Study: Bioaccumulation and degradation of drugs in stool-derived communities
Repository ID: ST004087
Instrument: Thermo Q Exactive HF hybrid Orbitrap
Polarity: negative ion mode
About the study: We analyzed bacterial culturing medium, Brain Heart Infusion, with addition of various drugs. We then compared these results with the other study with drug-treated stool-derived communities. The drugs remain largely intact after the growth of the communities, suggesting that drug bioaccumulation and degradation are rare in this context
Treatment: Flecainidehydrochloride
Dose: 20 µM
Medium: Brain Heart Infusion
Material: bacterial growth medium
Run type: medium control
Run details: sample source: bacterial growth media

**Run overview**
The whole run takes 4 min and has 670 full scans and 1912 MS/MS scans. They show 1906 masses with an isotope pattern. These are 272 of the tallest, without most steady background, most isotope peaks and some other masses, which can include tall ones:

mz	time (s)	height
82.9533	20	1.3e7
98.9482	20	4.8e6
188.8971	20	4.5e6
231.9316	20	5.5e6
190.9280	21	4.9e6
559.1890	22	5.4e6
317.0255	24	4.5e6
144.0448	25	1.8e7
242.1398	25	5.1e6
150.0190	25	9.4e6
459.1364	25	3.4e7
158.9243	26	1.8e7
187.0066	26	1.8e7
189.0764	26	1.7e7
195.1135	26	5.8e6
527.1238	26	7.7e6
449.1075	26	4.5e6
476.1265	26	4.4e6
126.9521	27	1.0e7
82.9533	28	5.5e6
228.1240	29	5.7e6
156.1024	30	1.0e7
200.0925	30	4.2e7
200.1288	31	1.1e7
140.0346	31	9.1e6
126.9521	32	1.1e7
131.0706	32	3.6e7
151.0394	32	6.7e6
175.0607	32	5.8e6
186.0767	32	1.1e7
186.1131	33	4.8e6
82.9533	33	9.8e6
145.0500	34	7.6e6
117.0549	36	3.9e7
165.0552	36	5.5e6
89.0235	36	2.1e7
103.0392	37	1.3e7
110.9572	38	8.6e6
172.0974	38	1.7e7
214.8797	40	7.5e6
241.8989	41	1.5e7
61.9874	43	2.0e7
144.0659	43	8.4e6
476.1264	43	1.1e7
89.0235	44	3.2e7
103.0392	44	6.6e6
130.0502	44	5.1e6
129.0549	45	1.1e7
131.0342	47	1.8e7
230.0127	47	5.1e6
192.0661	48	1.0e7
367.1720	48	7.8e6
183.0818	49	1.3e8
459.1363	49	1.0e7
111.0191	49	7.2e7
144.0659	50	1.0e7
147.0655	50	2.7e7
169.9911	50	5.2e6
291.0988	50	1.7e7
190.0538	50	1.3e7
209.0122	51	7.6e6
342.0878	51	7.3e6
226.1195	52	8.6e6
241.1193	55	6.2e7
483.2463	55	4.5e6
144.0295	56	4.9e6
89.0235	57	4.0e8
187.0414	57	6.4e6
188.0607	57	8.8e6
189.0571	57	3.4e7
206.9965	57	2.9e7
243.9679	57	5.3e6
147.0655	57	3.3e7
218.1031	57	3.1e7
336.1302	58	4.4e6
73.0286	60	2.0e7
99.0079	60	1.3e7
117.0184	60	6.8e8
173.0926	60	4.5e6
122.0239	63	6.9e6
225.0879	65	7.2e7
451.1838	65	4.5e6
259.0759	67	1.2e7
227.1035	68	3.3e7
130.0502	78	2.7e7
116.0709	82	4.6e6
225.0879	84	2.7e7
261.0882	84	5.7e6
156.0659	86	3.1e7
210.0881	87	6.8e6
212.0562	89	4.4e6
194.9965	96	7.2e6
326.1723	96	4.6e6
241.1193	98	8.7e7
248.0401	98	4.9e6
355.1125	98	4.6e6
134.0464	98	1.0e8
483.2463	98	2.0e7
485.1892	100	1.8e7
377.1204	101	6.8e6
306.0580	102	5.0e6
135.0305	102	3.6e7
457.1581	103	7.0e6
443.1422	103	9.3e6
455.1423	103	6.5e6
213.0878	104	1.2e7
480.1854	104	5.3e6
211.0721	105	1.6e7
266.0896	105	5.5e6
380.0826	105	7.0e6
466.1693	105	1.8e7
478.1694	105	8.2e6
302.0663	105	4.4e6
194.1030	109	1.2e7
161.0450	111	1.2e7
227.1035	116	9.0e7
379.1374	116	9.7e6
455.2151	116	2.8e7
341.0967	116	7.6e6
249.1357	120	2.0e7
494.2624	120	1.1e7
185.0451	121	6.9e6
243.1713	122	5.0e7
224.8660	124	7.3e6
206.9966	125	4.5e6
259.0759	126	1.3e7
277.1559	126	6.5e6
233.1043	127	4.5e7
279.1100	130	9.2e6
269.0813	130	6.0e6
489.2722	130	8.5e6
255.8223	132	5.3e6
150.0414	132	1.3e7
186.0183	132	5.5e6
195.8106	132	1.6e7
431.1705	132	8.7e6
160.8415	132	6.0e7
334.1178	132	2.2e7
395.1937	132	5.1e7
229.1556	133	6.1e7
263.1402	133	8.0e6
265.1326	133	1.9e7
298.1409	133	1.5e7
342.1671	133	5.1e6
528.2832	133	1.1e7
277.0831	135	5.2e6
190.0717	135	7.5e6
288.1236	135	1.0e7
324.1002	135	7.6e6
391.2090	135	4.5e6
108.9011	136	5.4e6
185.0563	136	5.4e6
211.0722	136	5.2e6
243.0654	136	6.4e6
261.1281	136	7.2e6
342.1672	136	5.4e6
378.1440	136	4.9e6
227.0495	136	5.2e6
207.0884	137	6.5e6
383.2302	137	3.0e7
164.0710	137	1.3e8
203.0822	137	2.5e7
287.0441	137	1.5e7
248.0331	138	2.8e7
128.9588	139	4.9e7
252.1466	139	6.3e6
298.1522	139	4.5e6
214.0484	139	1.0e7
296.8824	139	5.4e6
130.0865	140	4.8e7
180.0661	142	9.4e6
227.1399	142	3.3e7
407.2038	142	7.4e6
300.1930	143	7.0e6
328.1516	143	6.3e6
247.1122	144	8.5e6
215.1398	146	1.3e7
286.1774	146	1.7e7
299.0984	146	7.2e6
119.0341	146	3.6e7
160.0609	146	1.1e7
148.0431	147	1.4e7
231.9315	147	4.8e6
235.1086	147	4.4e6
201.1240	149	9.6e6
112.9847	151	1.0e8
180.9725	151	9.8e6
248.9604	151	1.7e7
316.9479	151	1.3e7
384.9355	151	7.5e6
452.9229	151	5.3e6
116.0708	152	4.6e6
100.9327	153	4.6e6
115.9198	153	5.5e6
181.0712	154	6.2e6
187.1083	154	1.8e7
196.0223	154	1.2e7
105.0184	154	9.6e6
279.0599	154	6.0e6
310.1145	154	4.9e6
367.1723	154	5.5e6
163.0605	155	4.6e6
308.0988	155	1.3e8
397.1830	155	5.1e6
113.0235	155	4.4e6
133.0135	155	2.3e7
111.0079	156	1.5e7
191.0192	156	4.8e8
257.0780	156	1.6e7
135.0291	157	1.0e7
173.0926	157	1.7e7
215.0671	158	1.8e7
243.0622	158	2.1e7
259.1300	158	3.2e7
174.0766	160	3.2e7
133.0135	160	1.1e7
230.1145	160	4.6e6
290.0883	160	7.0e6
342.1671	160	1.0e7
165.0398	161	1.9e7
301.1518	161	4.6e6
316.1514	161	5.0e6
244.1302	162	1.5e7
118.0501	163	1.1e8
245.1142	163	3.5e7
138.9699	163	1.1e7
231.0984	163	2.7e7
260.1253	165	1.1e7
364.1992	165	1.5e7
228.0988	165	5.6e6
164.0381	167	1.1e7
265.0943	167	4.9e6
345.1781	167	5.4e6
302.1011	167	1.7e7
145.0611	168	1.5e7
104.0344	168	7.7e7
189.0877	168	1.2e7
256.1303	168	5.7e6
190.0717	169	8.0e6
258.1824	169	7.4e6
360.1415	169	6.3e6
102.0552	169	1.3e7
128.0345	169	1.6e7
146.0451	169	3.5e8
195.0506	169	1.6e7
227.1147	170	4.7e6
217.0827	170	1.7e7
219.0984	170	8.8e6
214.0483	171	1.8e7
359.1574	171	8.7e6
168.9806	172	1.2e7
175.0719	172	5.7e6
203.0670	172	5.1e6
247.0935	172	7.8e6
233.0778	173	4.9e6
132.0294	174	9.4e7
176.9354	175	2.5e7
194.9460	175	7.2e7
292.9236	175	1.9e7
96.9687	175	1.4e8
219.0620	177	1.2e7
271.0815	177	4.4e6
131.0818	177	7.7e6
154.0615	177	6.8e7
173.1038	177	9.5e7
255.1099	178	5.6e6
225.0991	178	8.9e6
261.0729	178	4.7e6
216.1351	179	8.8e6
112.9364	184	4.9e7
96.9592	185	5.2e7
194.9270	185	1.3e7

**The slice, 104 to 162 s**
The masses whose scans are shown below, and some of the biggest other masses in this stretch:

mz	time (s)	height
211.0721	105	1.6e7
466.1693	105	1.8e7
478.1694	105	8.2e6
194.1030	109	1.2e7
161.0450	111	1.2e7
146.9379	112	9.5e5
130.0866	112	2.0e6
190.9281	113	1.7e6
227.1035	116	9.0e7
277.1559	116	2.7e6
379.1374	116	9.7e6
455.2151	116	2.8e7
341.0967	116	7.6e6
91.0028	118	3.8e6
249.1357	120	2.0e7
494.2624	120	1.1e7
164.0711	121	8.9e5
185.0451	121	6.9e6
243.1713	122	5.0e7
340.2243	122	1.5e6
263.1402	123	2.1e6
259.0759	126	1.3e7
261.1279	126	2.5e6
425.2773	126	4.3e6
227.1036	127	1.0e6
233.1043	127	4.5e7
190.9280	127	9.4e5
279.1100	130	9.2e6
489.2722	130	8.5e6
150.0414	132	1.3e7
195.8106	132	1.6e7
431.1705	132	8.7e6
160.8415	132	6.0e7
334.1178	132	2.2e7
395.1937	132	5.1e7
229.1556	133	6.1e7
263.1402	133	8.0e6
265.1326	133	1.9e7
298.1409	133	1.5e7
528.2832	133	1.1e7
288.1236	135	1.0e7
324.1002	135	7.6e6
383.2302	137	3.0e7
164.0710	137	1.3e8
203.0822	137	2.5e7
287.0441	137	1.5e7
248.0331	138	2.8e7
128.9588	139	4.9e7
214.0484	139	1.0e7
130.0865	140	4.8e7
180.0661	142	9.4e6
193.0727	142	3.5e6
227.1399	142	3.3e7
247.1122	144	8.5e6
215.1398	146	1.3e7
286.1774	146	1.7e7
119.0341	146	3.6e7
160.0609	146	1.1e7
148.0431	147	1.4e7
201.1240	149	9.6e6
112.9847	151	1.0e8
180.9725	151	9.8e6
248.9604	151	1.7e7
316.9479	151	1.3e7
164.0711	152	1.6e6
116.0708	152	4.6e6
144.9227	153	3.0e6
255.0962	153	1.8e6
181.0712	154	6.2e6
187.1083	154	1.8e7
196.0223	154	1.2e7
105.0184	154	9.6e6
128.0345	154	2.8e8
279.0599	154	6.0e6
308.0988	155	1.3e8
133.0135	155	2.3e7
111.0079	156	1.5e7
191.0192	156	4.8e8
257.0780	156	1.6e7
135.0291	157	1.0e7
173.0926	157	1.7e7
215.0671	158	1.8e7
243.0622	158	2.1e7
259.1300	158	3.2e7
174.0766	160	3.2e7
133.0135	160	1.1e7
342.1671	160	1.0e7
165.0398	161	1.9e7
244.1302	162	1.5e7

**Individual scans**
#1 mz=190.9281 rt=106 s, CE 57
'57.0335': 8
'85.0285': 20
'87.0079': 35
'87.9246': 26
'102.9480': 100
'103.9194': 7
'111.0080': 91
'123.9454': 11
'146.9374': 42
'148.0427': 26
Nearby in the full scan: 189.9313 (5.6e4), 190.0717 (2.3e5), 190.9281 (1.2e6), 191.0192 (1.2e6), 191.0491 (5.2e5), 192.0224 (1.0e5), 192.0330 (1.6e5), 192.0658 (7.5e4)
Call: Reads as inorganic or metal-containing ion. Confidence 0.80. The spectrum may be mixed.

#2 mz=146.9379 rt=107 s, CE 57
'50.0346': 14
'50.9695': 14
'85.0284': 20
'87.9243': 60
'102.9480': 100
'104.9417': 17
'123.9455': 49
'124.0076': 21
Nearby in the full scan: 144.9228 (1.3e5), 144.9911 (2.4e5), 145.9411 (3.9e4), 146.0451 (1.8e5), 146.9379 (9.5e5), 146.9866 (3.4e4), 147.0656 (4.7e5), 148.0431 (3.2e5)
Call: Likely iron adduct ion: FeC2H3O4-. This scan alone may not settle the call. Confidence 0.90.

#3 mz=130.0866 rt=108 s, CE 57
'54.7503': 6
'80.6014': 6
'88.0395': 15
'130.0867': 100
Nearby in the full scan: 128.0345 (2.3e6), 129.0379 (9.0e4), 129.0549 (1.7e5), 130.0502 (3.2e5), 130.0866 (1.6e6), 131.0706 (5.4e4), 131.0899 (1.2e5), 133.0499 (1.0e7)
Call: Ion formula probably C6H12NO2-. This scan alone may not settle the call. Confidence 0.87.
Peaks:
  m/z 130.0867 C6H12NO2- (precursor)
  m/z 88.0395 C3H6NO2- (loss of C3H6)

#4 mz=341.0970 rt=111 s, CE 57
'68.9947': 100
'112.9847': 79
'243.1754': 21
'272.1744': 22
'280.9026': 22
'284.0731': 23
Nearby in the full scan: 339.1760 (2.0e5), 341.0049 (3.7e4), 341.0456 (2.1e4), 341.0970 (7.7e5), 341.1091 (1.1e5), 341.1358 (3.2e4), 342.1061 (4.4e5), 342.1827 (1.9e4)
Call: Likely Pyroglutamylvaline, CC(C)C(NC(=O)C1CCC(=O)N1)C(=O)O or a close isomer (C10H16N2O4, [M+CF3COO]-). This ion alone may not settle the call. Confidence 0.79.
Peaks:
  m/z 284.0731 C10H13F3NO5- (loss of C2H3NO)
  m/z 112.9847 C2F3O2-
  m/z 68.9947 CF3-

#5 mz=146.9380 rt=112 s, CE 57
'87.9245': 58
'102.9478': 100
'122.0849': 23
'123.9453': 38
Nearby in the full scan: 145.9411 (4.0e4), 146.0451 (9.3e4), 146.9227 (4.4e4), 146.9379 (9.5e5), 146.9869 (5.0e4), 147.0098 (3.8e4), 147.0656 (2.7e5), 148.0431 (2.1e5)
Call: Likely iron adduct ion: FeC2H3O4-. Confidence 0.96.

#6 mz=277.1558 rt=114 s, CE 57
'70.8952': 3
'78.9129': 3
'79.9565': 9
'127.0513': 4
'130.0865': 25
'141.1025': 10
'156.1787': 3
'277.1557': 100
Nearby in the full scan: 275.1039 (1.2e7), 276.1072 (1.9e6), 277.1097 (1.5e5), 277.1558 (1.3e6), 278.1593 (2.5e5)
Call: [M-H]- of C15H22N2O3; a weak lead is H-Phe-Leu-OH, CC(C)CC(NC(=O)C(N)Cc1ccccc1)C(=O)O or something close to it. Confidence 0.58.
Peaks:
  m/z 277.1557 C15H21N2O3- (precursor)
  m/z 141.1025 C7H13N2O-
  m/z 130.0865 C6H12NO2-
  m/z 127.0513 C5H7N2O2-
Candidates for C15H22N2O3 [M-H]-, with the chance of each:
  H-Phe-Leu-OH, CC(C)CC(NC(=O)C(N)Cc1ccccc1)C(=O)O, p=0.15
  Phenylalanylisoleucine, CCC(C)C(NC(=O)C(N)Cc1ccccc1)C(=O)O, p=0.13
  not listed, p=0.72

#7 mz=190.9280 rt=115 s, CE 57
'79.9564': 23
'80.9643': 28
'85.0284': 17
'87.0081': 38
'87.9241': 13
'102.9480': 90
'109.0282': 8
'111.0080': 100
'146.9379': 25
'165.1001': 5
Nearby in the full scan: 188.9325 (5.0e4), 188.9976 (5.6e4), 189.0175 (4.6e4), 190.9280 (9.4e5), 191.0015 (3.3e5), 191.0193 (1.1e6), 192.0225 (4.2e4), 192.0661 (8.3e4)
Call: Reads as inorganic or metal-containing ion. Confidence 0.80. The spectrum may be mixed.

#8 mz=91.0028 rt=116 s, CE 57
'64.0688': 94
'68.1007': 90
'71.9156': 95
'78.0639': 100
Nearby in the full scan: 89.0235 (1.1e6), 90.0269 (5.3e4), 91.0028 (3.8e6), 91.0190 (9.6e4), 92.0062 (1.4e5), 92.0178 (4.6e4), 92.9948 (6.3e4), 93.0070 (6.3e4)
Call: Reads as inorganic or metal-containing ion. This scan alone may not settle the call. Confidence 0.77.

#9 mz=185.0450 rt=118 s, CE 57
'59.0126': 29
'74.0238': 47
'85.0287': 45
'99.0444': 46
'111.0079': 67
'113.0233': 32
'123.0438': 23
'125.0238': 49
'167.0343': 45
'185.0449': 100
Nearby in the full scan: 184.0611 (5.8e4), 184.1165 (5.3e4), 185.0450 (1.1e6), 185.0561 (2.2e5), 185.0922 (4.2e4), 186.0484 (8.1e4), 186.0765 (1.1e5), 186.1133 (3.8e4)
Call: Ion formula probably C8H9O5-. The call may need more than this one scan. Confidence 0.52.
Peaks:
  m/z 185.0449 C8H9O5- (precursor)
  m/z 167.0343 C8H7O4- (loss of H2O)
  m/z 125.0238 C6H5O3- (loss of C2H4O2)
  m/z 123.0438 C7H7O2- (loss of CH2O3)
  m/z 113.0233 C5H5O3- (loss of C3H4O2)
  m/z 111.0079 C5H3O3- (loss of C3H6O2)
  m/z 99.0444 C5H7O2- (loss of C3H2O3)
  m/z 85.0287 C4H5O2-
  m/z 59.0126 C2H3O2-

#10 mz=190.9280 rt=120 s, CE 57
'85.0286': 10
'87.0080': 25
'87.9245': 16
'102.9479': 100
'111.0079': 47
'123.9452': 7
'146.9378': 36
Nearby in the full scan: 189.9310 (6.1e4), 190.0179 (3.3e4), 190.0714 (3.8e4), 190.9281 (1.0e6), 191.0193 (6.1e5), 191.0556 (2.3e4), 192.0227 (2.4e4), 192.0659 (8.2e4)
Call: Reads as inorganic or metal-containing ion. Confidence 0.80.

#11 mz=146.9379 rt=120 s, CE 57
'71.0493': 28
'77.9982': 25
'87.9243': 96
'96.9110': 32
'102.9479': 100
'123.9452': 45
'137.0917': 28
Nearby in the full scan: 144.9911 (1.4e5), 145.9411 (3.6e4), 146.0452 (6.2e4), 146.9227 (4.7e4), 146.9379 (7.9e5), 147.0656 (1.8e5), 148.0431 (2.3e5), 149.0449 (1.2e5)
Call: Likely iron adduct ion: FeC2H3O4-. Confidence 0.96.

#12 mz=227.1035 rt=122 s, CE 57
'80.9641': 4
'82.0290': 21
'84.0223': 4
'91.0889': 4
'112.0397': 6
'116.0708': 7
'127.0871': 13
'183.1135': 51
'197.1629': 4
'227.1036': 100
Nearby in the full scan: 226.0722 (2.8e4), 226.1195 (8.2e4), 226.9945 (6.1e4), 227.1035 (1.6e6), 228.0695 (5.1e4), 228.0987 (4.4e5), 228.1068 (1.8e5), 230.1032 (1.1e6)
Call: Comes out with scan 4, and together they fit one molecule, C10H16N2O4, as [M+CF3COO]- there and [M-H]- here. Likely Pyroglutamylvaline, CC(C)C(NC(=O)C1CCC(=O)N1)C(=O)O or a close isomer (C10H16N2O4, [M-H]-). Confidence 0.84.
Peaks:
  m/z 227.1036 C10H15N2O4- (precursor)
  m/z 183.1135 C9H15N2O2- (loss of CO2)
  m/z 127.0871 C6H11N2O-
  m/z 116.0708 C5H10NO2-
  m/z 112.0397 C5H6NO2-
  m/z 82.0290 C4H4NO-

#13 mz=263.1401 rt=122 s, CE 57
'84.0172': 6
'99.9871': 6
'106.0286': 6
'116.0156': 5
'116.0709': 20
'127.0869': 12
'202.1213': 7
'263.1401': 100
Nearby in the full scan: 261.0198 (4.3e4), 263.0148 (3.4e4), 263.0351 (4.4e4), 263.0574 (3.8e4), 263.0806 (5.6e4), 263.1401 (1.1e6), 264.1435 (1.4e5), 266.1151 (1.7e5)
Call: Likely Phenylalanylvaline, CC(C)C(NC(=O)C(N)Cc1ccccc1)C(=O)O or a close isomer (C14H20N2O3, [M-H]-). Confidence 0.74.
Peaks:
  m/z 263.1401 C14H19N2O3- (precursor)
  m/z 202.1213 C13H16NO- (loss of CH3NO2)
  m/z 127.0869 C6H11N2O-
  m/z 116.0709 C5H10NO2-
  m/z 106.0286 C6H4NO-

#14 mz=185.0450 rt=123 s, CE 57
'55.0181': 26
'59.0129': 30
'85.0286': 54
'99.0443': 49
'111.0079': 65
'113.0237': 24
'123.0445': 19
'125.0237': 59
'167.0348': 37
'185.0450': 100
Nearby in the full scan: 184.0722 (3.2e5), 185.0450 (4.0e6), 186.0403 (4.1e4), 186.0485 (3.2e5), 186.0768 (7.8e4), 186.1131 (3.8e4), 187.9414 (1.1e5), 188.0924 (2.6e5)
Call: The ion is best explained as C8H9O5-.
Peaks:
  m/z 185.0450 C8H9O5- (precursor)
  m/z 167.0348 C8H7O4- (loss of H2O)
  m/z 125.0237 C6H5O3- (loss of C2H4O2)
  m/z 123.0445 C7H7O2- (loss of CH2O3)
  m/z 113.0237 C5H5O3- (loss of C3H4O2)
  m/z 111.0079 C5H3O3- (loss of C3H6O2)
  m/z 99.0443 C5H7O2- (loss of C3H2O3)
  m/z 85.0286 C4H5O2-
  m/z 59.0129 C2H3O2-
  m/z 55.0181 C3H3O-

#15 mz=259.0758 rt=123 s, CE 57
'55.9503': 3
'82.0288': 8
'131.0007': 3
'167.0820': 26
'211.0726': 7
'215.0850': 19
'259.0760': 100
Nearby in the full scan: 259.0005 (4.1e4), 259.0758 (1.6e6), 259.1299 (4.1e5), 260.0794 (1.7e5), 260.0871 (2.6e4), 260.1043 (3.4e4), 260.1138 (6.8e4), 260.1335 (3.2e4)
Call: Likely PyroGlu-Met, CSCCC(NC(=O)C1CCC(=O)N1)C(=O)O or a close isomer (C10H16N2O4S, [M-H]-). Confidence 0.71.
Peaks:
  m/z 259.0760 C10H15N2O4S- (precursor)
  m/z 215.0850 C9H15N2O2S- (loss of CO2)
  m/z 211.0726 C9H11N2O4- (loss of CH4S)
  m/z 167.0820 C8H11N2O2- (loss of C2H4O2S)
  m/z 82.0288 C4H4NO-

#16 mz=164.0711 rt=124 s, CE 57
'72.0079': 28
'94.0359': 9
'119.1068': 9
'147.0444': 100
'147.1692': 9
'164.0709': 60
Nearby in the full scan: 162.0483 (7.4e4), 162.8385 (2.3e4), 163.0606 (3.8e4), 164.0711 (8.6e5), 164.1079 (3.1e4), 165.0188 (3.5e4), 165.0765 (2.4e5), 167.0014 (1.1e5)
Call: Mass differences fit NH3 to 147.0444. No formula scored well. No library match.

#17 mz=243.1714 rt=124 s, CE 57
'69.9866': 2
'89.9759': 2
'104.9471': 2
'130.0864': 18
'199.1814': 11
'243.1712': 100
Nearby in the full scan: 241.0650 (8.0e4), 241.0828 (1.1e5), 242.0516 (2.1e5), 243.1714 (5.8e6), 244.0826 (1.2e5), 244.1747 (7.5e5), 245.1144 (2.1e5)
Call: Ion formula probably C12H23N2O3-. Confidence 0.62. Class: Carboxylic acids and derivatives.
Peaks:
  m/z 243.1712 C12H23N2O3- (precursor)
  m/z 199.1814 C11H23N2O- (loss of CO2)
  m/z 130.0864 C6H12NO2-
Candidates for C12H24N2O3 [M-H]-, with the chance of each:
  H-Leu-Ile-OH, CCC(C)C(NC(=O)C(N)CC(C)C)C(=O)O, p=0.28
  Leucylleucine, CC(C)CC(N)C(=O)NC(CC(C)C)C(=O)O, p=0.05
  not listed, p=0.67

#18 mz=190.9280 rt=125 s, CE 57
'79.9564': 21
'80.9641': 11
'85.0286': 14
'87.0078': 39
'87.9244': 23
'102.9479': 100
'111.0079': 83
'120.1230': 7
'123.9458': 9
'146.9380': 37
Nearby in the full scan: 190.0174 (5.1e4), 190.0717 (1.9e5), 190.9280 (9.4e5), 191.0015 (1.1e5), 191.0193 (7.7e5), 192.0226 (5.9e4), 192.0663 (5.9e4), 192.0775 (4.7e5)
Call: Reads as inorganic or metal-containing ion. Confidence 0.80.

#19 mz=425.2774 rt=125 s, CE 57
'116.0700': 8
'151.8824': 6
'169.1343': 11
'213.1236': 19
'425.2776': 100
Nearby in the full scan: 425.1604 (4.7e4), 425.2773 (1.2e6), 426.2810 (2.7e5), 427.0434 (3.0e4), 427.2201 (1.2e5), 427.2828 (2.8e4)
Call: C21H37N4O5-; most likely C21H38N4O5 as [M-H]-. No structure assigned. Confidence 0.95.
Peaks:
  m/z 425.2776 C21H37N4O5- (precursor)
  m/z 213.1236 C10H17N2O3-
  m/z 169.1343 C9H17N2O-
  m/z 116.0700 C5H10NO2-
Candidates for C21H38N4O5 [M-H]-, with the chance of each:
  CC(C)CC(NC(=O)C(N)C(C)C)C(=O)N1CCCC1C(=O)NC(C(=O)O)C(C)C, p=0.06
  CC(C)CC(N)C(=O)NC(C(=O)N1CCCC1C(=O)NC(C(=O)O)C(C)C)C(C)C (in silico), p=0.04
  CCC(C)C(NC(=O)C(N)C(C)C)C(=O)N1CCCC1C(=O)NC(C(=O)O)C(C)C (in silico), p=0.03
  CCC(C)C(N)C(=O)NC(C(=O)N1CCCC1C(=O)NC(C(=O)O)C(C)C)C(C)C (in silico), p=0.03
  not listed, p=0.84

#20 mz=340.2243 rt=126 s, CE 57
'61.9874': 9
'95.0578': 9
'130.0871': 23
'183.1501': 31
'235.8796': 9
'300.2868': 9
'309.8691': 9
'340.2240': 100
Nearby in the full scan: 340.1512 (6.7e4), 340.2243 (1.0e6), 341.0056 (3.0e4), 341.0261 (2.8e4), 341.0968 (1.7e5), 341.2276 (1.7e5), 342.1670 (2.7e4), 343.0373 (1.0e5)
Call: Ion formula probably C17H30N3O4-. Confidence 0.63.
Peaks:
  m/z 340.2240 C17H30N3O4- (precursor)
  m/z 183.1501 C10H19N2O-
  m/z 130.0871 C6H12NO2-

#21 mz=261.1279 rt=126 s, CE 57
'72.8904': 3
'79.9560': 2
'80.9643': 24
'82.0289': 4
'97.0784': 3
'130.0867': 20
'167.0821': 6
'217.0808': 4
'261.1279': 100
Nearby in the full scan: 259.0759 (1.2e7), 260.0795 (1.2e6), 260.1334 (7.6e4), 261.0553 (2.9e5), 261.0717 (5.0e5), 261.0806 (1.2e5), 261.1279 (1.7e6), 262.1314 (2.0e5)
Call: Ion formula probably C11H21N2O3S-. Confidence 0.64.
Peaks:
  m/z 261.1279 C11H21N2O3S- (precursor)
  m/z 167.0821 C8H11N2O2-
  m/z 130.0867 C6H12NO2-
  m/z 82.0289 C4H4NO-
  m/z 80.9643 HO3S-
Candidates for C11H22N2O3S [M-H]-, with the chance of each:
  methionylisoleucine, CCC(C)C(NC(=O)C(N)CCSC)C(=O)O, p=0.15
  Met-Leu, CSCCC(N)C(=O)NC(CC(C)C)C(=O)O, p=0.07
  not listed, p=0.78

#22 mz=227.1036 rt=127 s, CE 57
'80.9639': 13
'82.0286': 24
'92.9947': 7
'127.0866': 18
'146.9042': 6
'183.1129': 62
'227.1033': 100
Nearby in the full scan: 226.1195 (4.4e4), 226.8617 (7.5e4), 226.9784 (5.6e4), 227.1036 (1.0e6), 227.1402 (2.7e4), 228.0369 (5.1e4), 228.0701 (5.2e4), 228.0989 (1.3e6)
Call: Likely Pyroglutamylvaline, CC(C)C(NC(=O)C1CCC(=O)N1)C(=O)O or a close isomer (C10H16N2O4, [M-H]-). Confidence 0.82.
Peaks:
  m/z 227.1033 C10H15N2O4- (precursor)
  m/z 183.1129 C9H15N2O2- (loss of CO2)
  m/z 127.0866 C6H11N2O-
  m/z 82.0286 C4H4NO-

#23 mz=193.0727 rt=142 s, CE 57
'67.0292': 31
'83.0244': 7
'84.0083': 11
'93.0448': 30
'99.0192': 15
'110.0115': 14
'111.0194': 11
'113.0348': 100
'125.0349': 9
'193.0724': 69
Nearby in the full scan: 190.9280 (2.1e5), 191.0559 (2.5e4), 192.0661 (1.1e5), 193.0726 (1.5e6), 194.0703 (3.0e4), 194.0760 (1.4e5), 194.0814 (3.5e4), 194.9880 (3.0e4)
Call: Ion formula C8H9N4O2-; adduct and structure open. Confidence 1.00.
Peaks:
  m/z 193.0724 C8H9N4O2- (precursor)
  m/z 125.0349 C5H5N2O2- (loss of C3H4N2)
  m/z 113.0348 C4H5N2O2- (loss of C4H4N2)
  m/z 111.0194 C4H3N2O2- (loss of C4H6N2)
  m/z 99.0192 C3H3N2O2- (loss of C5H6N2)
  m/z 93.0448 C5H5N2-
  m/z 84.0083 C3H2NO2-
  m/z 83.0244 C3H3N2O-
  m/z 67.0292 C3H3N2-

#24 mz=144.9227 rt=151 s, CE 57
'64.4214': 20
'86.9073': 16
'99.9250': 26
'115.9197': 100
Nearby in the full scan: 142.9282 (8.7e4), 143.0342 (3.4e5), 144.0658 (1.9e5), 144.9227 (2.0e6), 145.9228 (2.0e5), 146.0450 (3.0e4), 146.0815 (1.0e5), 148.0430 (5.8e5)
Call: Likely iron adduct ion: FeC2HO4-. This scan alone may not settle the call. Confidence 0.91.

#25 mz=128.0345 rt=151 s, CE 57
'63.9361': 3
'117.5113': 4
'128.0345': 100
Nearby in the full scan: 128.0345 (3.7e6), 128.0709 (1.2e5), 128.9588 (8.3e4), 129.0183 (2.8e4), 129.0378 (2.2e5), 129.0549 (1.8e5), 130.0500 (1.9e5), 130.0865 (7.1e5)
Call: Ion formula C5H6NO3-; adduct and structure open. This scan alone may not settle the call.

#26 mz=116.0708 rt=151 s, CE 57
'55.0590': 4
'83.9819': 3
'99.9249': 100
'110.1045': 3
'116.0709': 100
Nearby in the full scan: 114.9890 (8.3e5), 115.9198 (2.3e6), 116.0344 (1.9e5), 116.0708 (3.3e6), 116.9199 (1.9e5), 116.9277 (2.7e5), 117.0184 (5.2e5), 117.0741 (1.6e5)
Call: Ion formula probably C5H10NO2-.

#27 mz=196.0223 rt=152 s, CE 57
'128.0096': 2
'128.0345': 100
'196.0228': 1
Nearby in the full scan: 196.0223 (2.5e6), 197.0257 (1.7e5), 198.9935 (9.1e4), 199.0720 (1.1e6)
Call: C6H7NNaO5-; most likely C5H7NO3 as [M-H+HCOONa]-. No structure assigned. This ion alone may not settle the call. Confidence 0.77.
Peaks:
  m/z 196.0228 C6H7NNaO5- (precursor)
  m/z 128.0345 C5H6NO3- (loss of CHNaO2)

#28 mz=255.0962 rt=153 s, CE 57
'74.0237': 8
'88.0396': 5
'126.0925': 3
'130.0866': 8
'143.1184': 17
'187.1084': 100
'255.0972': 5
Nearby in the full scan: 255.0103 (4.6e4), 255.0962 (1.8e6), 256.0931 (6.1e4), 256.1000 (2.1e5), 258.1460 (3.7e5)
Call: C9H16N2NaO5-; most likely C8H16N2O3 as [M-H+HCOONa]-. No structure assigned. This ion alone may not settle the call. Confidence 0.85.
Peaks:
  m/z 255.0972 C9H16N2NaO5- (precursor)
  m/z 187.1084 C8H15N2O3- (loss of CHNaO2)
  m/z 143.1184 C7H15N2O-
  m/z 130.0866 C6H12NO2-
  m/z 88.0396 C3H6NO2-
  m/z 74.0237 C2H4NO2-

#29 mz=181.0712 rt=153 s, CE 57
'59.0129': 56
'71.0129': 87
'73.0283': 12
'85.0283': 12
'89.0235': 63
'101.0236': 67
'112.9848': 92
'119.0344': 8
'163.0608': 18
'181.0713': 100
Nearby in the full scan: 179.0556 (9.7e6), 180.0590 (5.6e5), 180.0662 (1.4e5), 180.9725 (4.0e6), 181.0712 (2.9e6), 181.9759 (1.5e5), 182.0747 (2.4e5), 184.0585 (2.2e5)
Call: Likely Mannitol, OCC(O)C(O)C(O)C(O)CO or a close isomer (C6H14O6, [M-H]-). Confidence 0.89. Class: Organooxygen compounds. The spectrum may be mixed.
Peaks:
  m/z 181.0713 C6H13O6- (precursor)
  m/z 163.0608 C6H11O5- (loss of H2O)
  m/z 119.0344 C4H7O4- (loss of C2H6O2)
  m/z 101.0236 C4H5O3-
  m/z 89.0235 C3H5O3- (loss of C3H8O3)
  m/z 85.0283 C4H5O2-
  m/z 73.0283 C3H5O2-
  m/z 71.0129 C3H3O2-
  m/z 59.0129 C2H3O2-

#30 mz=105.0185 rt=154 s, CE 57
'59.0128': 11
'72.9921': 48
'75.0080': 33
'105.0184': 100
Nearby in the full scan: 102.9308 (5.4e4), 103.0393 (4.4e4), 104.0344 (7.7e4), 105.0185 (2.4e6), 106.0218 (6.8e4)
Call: Ion formula probably C3H5O4-. Confidence 0.85.
Peaks:
  m/z 105.0184 C3H5O4- (precursor)
  m/z 75.0080 C2H3O3- (loss of CH2O)
  m/z 72.9921 C2HO3- (loss of CH4O)
  m/z 59.0128 C2H3O2- (loss of CH2O2)

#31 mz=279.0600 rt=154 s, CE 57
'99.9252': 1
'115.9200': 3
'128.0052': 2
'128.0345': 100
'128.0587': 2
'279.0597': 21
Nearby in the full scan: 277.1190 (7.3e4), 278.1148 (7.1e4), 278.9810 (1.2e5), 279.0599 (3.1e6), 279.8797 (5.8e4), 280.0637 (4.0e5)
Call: Elutes with scan 27, and the two masses fit one molecule, C5H7NO3, as [M-H+HCOONa]- there and [2M+Na-2H]- here. Without that clue: [M+Na-2H]- of C10H14N2O6; a weak lead is PyroGlu-Glu, O=C(O)CCC(NC(=O)C1CCC(=O)N1)C(=O)O or something close to it. Confidence 0.65. Class: Carboxylic acids and derivatives. This ion alone may not settle the call.
Peaks:
  m/z 279.0597 C10H12N2NaO6- (precursor)
  m/z 128.0345 C5H6NO3-

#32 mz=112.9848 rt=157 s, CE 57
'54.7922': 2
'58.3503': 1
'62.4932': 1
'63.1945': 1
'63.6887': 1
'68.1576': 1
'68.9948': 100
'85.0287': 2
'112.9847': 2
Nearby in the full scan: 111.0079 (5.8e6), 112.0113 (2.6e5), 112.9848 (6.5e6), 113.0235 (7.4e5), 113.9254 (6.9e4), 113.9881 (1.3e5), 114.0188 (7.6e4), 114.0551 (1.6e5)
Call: Likely Trifluoroacetic acid, O=C(O)C(F)(F)F (C2HF3O2, [M-H]-). Confidence 0.82. Class: Carboxylic acids and derivatives.
Peaks:
  m/z 112.9847 C2F3O2- (precursor)
  m/z 68.9948 CF3- (loss of CO2)
Candidates for C2HF3O2 [M-H]-, with the chance of each:
  Trifluoroacetic acid, O=C(O)C(F)(F)F, p=0.82
  not listed, p=0.18

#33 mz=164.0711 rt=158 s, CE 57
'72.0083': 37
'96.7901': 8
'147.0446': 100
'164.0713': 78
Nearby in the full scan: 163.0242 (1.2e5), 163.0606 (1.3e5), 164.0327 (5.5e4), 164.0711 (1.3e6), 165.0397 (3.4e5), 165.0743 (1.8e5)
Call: Best structure, with high confidence: Phenylalanine, NC(Cc1ccccc1)C(=O)O (C9H11NO2, [M-H]-). Confidence 0.97.
Peaks:
  m/z 164.0713 C9H10NO2- (precursor)
  m/z 147.0446 C9H7O2- (loss of NH3)
  m/z 72.0083 C2H2NO2- (loss of C7H8)
Candidates for C9H11NO2 [M-H]-, with the chance of each:
  Phenylalanine, NC(Cc1ccccc1)C(=O)O, p=0.97
  not listed, p=0.03

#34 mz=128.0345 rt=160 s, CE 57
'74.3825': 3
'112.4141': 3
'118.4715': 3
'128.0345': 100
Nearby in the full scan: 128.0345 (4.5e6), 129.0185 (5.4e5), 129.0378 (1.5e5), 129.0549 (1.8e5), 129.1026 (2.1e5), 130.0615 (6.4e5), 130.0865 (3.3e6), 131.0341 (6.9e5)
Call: Elutes with scan 27, and the two masses fit one molecule, C5H7NO3, as [M-H+HCOONa]- there and [M-H]- here. The ion is then C5H6NO3-.

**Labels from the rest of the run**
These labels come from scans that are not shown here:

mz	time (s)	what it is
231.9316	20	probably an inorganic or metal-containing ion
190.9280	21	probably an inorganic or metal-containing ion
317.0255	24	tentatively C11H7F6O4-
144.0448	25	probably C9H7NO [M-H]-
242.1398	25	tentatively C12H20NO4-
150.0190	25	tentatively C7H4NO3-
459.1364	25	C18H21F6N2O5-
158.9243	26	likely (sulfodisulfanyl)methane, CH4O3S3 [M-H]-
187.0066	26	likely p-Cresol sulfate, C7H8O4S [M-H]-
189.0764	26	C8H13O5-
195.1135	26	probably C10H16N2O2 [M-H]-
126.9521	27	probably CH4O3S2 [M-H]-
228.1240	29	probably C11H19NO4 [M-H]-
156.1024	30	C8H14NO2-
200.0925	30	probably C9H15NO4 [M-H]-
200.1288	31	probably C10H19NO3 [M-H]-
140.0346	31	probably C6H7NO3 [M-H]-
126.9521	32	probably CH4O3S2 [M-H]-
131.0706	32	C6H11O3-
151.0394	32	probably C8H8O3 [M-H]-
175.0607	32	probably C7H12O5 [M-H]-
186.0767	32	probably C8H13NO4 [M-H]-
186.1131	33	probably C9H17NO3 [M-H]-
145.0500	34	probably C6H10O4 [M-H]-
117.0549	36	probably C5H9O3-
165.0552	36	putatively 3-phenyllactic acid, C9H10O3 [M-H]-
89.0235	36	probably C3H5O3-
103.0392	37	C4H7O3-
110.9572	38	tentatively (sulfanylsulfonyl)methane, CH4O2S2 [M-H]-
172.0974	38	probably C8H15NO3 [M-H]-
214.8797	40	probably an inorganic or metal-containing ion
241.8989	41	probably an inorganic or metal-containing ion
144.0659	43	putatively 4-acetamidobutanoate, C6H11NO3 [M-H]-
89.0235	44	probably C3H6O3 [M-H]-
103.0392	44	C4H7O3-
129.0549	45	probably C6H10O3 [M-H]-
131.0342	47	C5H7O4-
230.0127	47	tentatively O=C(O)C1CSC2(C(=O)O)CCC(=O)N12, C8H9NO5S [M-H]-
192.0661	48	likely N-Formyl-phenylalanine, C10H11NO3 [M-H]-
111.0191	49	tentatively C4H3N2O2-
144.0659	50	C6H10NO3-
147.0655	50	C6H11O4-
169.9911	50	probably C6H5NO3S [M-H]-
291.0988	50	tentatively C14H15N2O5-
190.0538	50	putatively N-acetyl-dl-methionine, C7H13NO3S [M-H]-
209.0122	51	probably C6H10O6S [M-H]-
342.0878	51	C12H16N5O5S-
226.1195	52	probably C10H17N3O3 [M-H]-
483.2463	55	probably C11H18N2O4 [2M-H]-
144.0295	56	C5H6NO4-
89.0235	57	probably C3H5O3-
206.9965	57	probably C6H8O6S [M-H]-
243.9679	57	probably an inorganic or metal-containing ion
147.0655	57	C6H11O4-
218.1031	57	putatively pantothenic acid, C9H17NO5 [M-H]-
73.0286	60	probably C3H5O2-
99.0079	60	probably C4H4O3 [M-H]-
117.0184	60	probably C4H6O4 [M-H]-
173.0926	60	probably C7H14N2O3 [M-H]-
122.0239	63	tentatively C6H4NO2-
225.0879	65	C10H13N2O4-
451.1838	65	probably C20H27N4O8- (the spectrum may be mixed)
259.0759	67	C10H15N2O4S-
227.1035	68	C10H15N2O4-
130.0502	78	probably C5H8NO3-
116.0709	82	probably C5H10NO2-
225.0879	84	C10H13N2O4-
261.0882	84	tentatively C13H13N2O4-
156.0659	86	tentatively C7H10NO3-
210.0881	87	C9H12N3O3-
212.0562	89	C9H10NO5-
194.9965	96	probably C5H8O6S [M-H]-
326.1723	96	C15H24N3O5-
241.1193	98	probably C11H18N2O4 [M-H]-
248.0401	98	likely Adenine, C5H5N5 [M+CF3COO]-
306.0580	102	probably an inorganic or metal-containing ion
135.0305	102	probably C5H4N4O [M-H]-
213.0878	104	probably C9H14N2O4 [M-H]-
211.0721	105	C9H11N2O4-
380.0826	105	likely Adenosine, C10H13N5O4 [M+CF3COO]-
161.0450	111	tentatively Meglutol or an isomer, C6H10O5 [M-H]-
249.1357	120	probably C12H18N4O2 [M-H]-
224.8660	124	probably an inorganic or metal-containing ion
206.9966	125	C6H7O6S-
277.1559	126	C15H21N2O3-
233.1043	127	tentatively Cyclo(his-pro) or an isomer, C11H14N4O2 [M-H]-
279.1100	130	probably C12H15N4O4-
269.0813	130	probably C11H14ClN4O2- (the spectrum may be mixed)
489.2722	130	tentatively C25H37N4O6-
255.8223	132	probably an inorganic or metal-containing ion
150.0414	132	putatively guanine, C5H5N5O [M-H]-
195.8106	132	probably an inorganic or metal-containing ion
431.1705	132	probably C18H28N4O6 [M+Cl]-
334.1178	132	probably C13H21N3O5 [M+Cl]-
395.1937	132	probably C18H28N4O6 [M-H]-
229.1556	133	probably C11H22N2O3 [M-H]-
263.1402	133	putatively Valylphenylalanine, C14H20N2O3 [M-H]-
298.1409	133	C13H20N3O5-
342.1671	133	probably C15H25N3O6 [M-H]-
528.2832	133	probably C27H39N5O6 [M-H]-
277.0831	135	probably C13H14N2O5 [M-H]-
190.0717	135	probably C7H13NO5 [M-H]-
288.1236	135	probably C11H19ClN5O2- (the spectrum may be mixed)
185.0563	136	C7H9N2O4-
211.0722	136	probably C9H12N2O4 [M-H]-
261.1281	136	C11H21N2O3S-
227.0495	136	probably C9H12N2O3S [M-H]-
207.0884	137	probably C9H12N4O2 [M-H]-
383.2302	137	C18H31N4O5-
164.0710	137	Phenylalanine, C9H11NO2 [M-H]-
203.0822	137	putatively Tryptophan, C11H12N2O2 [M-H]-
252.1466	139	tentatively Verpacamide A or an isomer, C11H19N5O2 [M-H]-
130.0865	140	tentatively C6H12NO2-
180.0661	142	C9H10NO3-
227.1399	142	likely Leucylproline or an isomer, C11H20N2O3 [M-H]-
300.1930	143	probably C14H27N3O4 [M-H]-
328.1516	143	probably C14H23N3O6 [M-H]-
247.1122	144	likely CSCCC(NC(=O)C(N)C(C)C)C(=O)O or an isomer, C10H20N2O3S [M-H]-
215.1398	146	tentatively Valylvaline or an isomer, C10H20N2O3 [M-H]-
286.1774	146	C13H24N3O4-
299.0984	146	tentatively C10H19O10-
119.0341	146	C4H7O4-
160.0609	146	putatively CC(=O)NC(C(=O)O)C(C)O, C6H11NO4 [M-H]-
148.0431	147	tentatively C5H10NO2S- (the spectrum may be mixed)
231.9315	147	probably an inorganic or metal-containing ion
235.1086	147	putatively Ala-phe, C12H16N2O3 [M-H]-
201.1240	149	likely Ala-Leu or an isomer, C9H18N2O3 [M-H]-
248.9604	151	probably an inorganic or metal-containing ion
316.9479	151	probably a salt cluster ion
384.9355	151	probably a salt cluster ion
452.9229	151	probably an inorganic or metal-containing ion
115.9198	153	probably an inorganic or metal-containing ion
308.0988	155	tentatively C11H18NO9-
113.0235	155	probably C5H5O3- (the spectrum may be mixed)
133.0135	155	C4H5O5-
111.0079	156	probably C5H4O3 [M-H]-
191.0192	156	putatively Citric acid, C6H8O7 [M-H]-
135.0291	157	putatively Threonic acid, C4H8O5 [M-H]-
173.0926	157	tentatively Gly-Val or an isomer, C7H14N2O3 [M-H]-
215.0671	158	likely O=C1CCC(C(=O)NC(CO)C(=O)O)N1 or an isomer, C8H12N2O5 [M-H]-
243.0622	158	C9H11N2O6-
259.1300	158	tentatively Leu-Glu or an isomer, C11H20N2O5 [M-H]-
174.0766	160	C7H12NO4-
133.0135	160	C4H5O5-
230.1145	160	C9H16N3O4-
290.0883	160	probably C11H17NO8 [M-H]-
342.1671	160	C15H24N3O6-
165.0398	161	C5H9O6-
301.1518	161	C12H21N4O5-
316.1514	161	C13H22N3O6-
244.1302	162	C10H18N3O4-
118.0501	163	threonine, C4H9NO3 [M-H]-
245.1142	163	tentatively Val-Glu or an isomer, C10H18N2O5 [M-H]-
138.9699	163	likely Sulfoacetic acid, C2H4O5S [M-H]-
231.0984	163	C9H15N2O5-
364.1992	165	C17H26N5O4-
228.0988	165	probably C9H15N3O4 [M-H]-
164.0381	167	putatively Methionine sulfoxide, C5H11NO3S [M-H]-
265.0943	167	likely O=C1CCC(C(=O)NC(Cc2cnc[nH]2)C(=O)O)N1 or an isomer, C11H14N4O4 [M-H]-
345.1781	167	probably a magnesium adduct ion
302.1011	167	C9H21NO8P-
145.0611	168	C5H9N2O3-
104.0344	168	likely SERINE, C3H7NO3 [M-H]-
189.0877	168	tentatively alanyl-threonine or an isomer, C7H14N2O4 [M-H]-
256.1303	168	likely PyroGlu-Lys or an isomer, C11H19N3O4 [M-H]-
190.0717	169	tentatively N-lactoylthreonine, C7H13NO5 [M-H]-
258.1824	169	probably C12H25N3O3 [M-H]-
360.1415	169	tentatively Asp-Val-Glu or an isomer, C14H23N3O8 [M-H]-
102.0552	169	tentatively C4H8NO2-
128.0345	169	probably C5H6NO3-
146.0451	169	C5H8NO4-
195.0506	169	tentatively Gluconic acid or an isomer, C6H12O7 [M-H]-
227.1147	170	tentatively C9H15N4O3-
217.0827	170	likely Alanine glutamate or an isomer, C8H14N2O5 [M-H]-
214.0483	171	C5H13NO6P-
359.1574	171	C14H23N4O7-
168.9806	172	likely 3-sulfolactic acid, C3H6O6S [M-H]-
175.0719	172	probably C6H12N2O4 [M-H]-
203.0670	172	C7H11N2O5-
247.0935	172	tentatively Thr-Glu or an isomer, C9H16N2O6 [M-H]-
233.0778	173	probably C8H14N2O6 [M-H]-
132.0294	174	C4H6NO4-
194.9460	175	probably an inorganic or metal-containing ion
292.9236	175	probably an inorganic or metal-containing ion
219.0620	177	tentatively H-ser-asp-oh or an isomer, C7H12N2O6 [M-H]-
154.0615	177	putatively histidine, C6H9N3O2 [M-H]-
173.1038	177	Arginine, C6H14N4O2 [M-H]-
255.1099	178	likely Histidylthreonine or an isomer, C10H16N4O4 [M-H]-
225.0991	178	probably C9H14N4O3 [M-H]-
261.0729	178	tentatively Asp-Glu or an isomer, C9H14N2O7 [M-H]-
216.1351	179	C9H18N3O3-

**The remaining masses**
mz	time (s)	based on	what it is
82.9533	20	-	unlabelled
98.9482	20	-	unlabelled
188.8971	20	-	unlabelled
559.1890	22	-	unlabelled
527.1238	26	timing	probably [M+HCOO+HCOONa]- of the molecule that gives 459.1364 (C17H20F6N2O3)
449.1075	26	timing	probably [M+Cl]- of the molecule that gives 459.1364 (C17H20F6N2O3)
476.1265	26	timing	probably [M+NO3]- of the molecule that gives 459.1364 (C17H20F6N2O3)
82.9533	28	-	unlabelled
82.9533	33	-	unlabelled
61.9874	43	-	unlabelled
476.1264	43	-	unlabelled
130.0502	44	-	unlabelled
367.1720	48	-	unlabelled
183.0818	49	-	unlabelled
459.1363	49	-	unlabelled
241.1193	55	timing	probably [M-H]- of the molecule that gives 483.2463 (C11H18N2O4)
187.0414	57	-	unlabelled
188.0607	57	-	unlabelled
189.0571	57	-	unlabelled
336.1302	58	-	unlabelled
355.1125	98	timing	probably [M+CF3COO]- of the molecule that gives 241.1193 (C11H18N2O4)
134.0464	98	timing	probably [M-H]- of the molecule that gives 248.0401 (likely Adenine)
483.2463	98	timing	probably [2M-H]- of the molecule that gives 241.1193 (C11H18N2O4)
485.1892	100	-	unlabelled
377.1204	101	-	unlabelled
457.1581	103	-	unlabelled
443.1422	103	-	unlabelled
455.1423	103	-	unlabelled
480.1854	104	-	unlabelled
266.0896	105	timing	probably [M-H]- of the molecule that gives 380.0826 (likely Adenosine)
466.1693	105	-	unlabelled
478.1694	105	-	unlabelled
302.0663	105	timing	probably [M+Cl]- of the molecule that gives 380.0826 (likely Adenosine)
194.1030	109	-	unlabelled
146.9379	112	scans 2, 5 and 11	probably an iron adduct ion
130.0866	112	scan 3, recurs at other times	tentatively C6H12NO2- (perhaps background, or a peak's tail)
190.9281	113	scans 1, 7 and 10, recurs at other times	probably an inorganic or metal-containing ion (perhaps background, or a peak's tail)
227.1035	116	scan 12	likely Pyroglutamylvaline or an isomer, C10H16N2O4 [M-H]-
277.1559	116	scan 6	tentatively H-Phe-Leu-OH or an isomer, C15H22N2O3 [M-H]-
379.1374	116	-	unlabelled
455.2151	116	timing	probably [2M-H]- of the molecule that gives 227.1035 (likely Pyroglutamylvaline or an isomer)
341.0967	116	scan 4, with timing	probably [M+CF3COO]- of the molecule that gives 227.1035 (likely Pyroglutamylvaline or an isomer)
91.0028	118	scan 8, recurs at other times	probably an inorganic or metal-containing ion (perhaps background, or a peak's tail)
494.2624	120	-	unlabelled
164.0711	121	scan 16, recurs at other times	unlabelled (perhaps background, or a peak's tail)
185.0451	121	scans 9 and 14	tentatively C8H9O5-
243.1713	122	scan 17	tentatively C12H23N2O3-
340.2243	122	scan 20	tentatively C17H30N3O4-
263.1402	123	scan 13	likely Phenylalanylvaline or an isomer, C14H20N2O3 [M-H]-
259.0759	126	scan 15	likely PyroGlu-Met or an isomer, C10H16N2O4S [M-H]-
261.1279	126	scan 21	tentatively C11H21N2O3S-
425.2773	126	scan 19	probably C21H38N4O5 [M-H]-
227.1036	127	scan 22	likely Pyroglutamylvaline or an isomer, C10H16N2O4 [M-H]-
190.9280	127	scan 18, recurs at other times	probably an inorganic or metal-containing ion (perhaps background, or a peak's tail)
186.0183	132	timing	probably [M+Cl]- of the molecule that gives 150.0414 (putatively guanine)
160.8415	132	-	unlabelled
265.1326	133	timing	probably [M+Cl]- of the molecule that gives 229.1556 (C11H22N2O3)
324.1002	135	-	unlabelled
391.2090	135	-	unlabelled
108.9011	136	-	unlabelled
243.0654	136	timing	probably [M+Cl]- of the molecule that gives 207.0884 (C9H12N4O2)
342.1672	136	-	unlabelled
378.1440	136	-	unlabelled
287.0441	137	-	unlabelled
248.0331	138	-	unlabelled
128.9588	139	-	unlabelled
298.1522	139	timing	probably [M+HCOO]- of the molecule that gives 252.1466 (tentatively Verpacamide A or an isomer)
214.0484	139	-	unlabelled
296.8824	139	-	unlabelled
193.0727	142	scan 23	C8H9N4O2-
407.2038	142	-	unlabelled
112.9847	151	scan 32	likely Trifluoroacetic acid, C2HF3O2 [M-H]-, usually a lab contaminant
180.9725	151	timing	probably [M-H+HCOONa]- of the molecule that gives 112.9847 (likely Trifluoroacetic acid), usually a lab contaminant
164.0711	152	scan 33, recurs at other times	Phenylalanine, C9H11NO2 [M-H]- (perhaps background, or a peak's tail)
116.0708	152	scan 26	tentatively C5H10NO2-
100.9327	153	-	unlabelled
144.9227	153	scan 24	probably an iron adduct ion
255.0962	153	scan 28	probably C8H16N2O3 [M-H+HCOONa]-
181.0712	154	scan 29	likely Mannitol or an isomer, C6H14O6 [M-H]- (the spectrum may be mixed)
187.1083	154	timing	probably [M-H]- of the molecule that gives 255.0962 (C8H16N2O3)
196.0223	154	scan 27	probably C5H7NO3 [M-H+HCOONa]-
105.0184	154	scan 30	tentatively C3H5O4-
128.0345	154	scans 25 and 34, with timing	probably [M-H]- of the molecule that gives 196.0223 (C5H7NO3)
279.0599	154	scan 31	tentatively PyroGlu-Glu or an isomer, C10H14N2O6 [M+Na-2H]-
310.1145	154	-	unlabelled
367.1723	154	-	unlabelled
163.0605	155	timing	probably [M-H-H2O]- of the molecule that gives 181.0712 (likely Mannitol or an isomer)
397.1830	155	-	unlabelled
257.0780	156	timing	probably [M-H]- of the molecule that gives 279.0599 (tentatively PyroGlu-Glu or an isomer)
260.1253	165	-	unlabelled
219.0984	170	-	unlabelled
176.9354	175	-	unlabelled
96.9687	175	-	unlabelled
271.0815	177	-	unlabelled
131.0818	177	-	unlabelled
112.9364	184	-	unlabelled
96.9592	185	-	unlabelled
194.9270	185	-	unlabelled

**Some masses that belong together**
- At 25 s, 4 masses probably come from one molecule, C17H20F6N2O3: 459.1364 [M+HCOO]-, 449.1075 [M+Cl]-, 476.1265 [M+NO3]- and 527.1238 [M+HCOO+HCOONa]-.
- At 55 s, 2 masses probably come from one molecule, C11H18N2O4: 483.2463 [2M-H]- and 241.1193 [M-H]-.
- At 98 s, 2 masses probably come from one molecule, likely Adenine (C5H5N5): 248.0401 [M+CF3COO]- and 134.0464 [M-H]-.
- At 98 s, 3 masses probably come from one molecule, C11H18N2O4: 241.1193 [M-H]-, 355.1125 [M+CF3COO]- and 483.2463 [2M-H]-.
- At 105 s, 3 masses probably come from one molecule, likely Adenosine (C10H13N5O4): 380.0826 [M+CF3COO]-, 266.0896 [M-H]- and 302.0663 [M+Cl]-.
- At 116 s, 3 masses probably come from one molecule, likely Pyroglutamylvaline or an isomer (C10H16N2O4): 227.1035 [M-H]-, 341.0967 [M+CF3COO]- and 455.2151 [2M-H]-.
- At 132 s, 2 masses probably come from one molecule, putatively guanine (C5H5N5O): 150.0414 [M-H]- and 186.0183 [M+Cl]-.
- At 133 s, 2 masses probably come from one molecule, C11H22N2O3: 229.1556 [M-H]- and 265.1326 [M+Cl]-.
- At 137 s, 2 masses probably come from one molecule, C9H12N4O2: 207.0884 [M-H]- and 243.0654 [M+Cl]-.
- At 139 s, 2 masses probably come from one molecule, tentatively Verpacamide A or an isomer (C11H19N5O2): 252.1466 [M-H]- and 298.1522 [M+HCOO]-.
- At 151 s, 2 masses probably come from one molecule, likely Trifluoroacetic acid (C2HF3O2), usually a lab contaminant: 112.9847 [M-H]- and 180.9725 [M-H+HCOONa]-.
- At 153 s, 2 masses probably come from one molecule, C8H16N2O3: 255.0962 [M-H+HCOONa]- and 187.1083 [M-H]-.
- At 154 s, 2 masses probably come from one molecule, likely Mannitol or an isomer (C6H14O6): 181.0712 [M-H]- and 163.0605 [M-H-H2O]-.
- At 154 s, 2 masses probably come from one molecule, C5H7NO3: 196.0223 [M-H+HCOONa]- and 128.0345 [M-H]-.
- At 154 s, 2 masses probably come from one molecule, tentatively PyroGlu-Glu or an isomer (C10H14N2O6): 279.0599 [M+Na-2H]- and 257.0780 [M-H]-.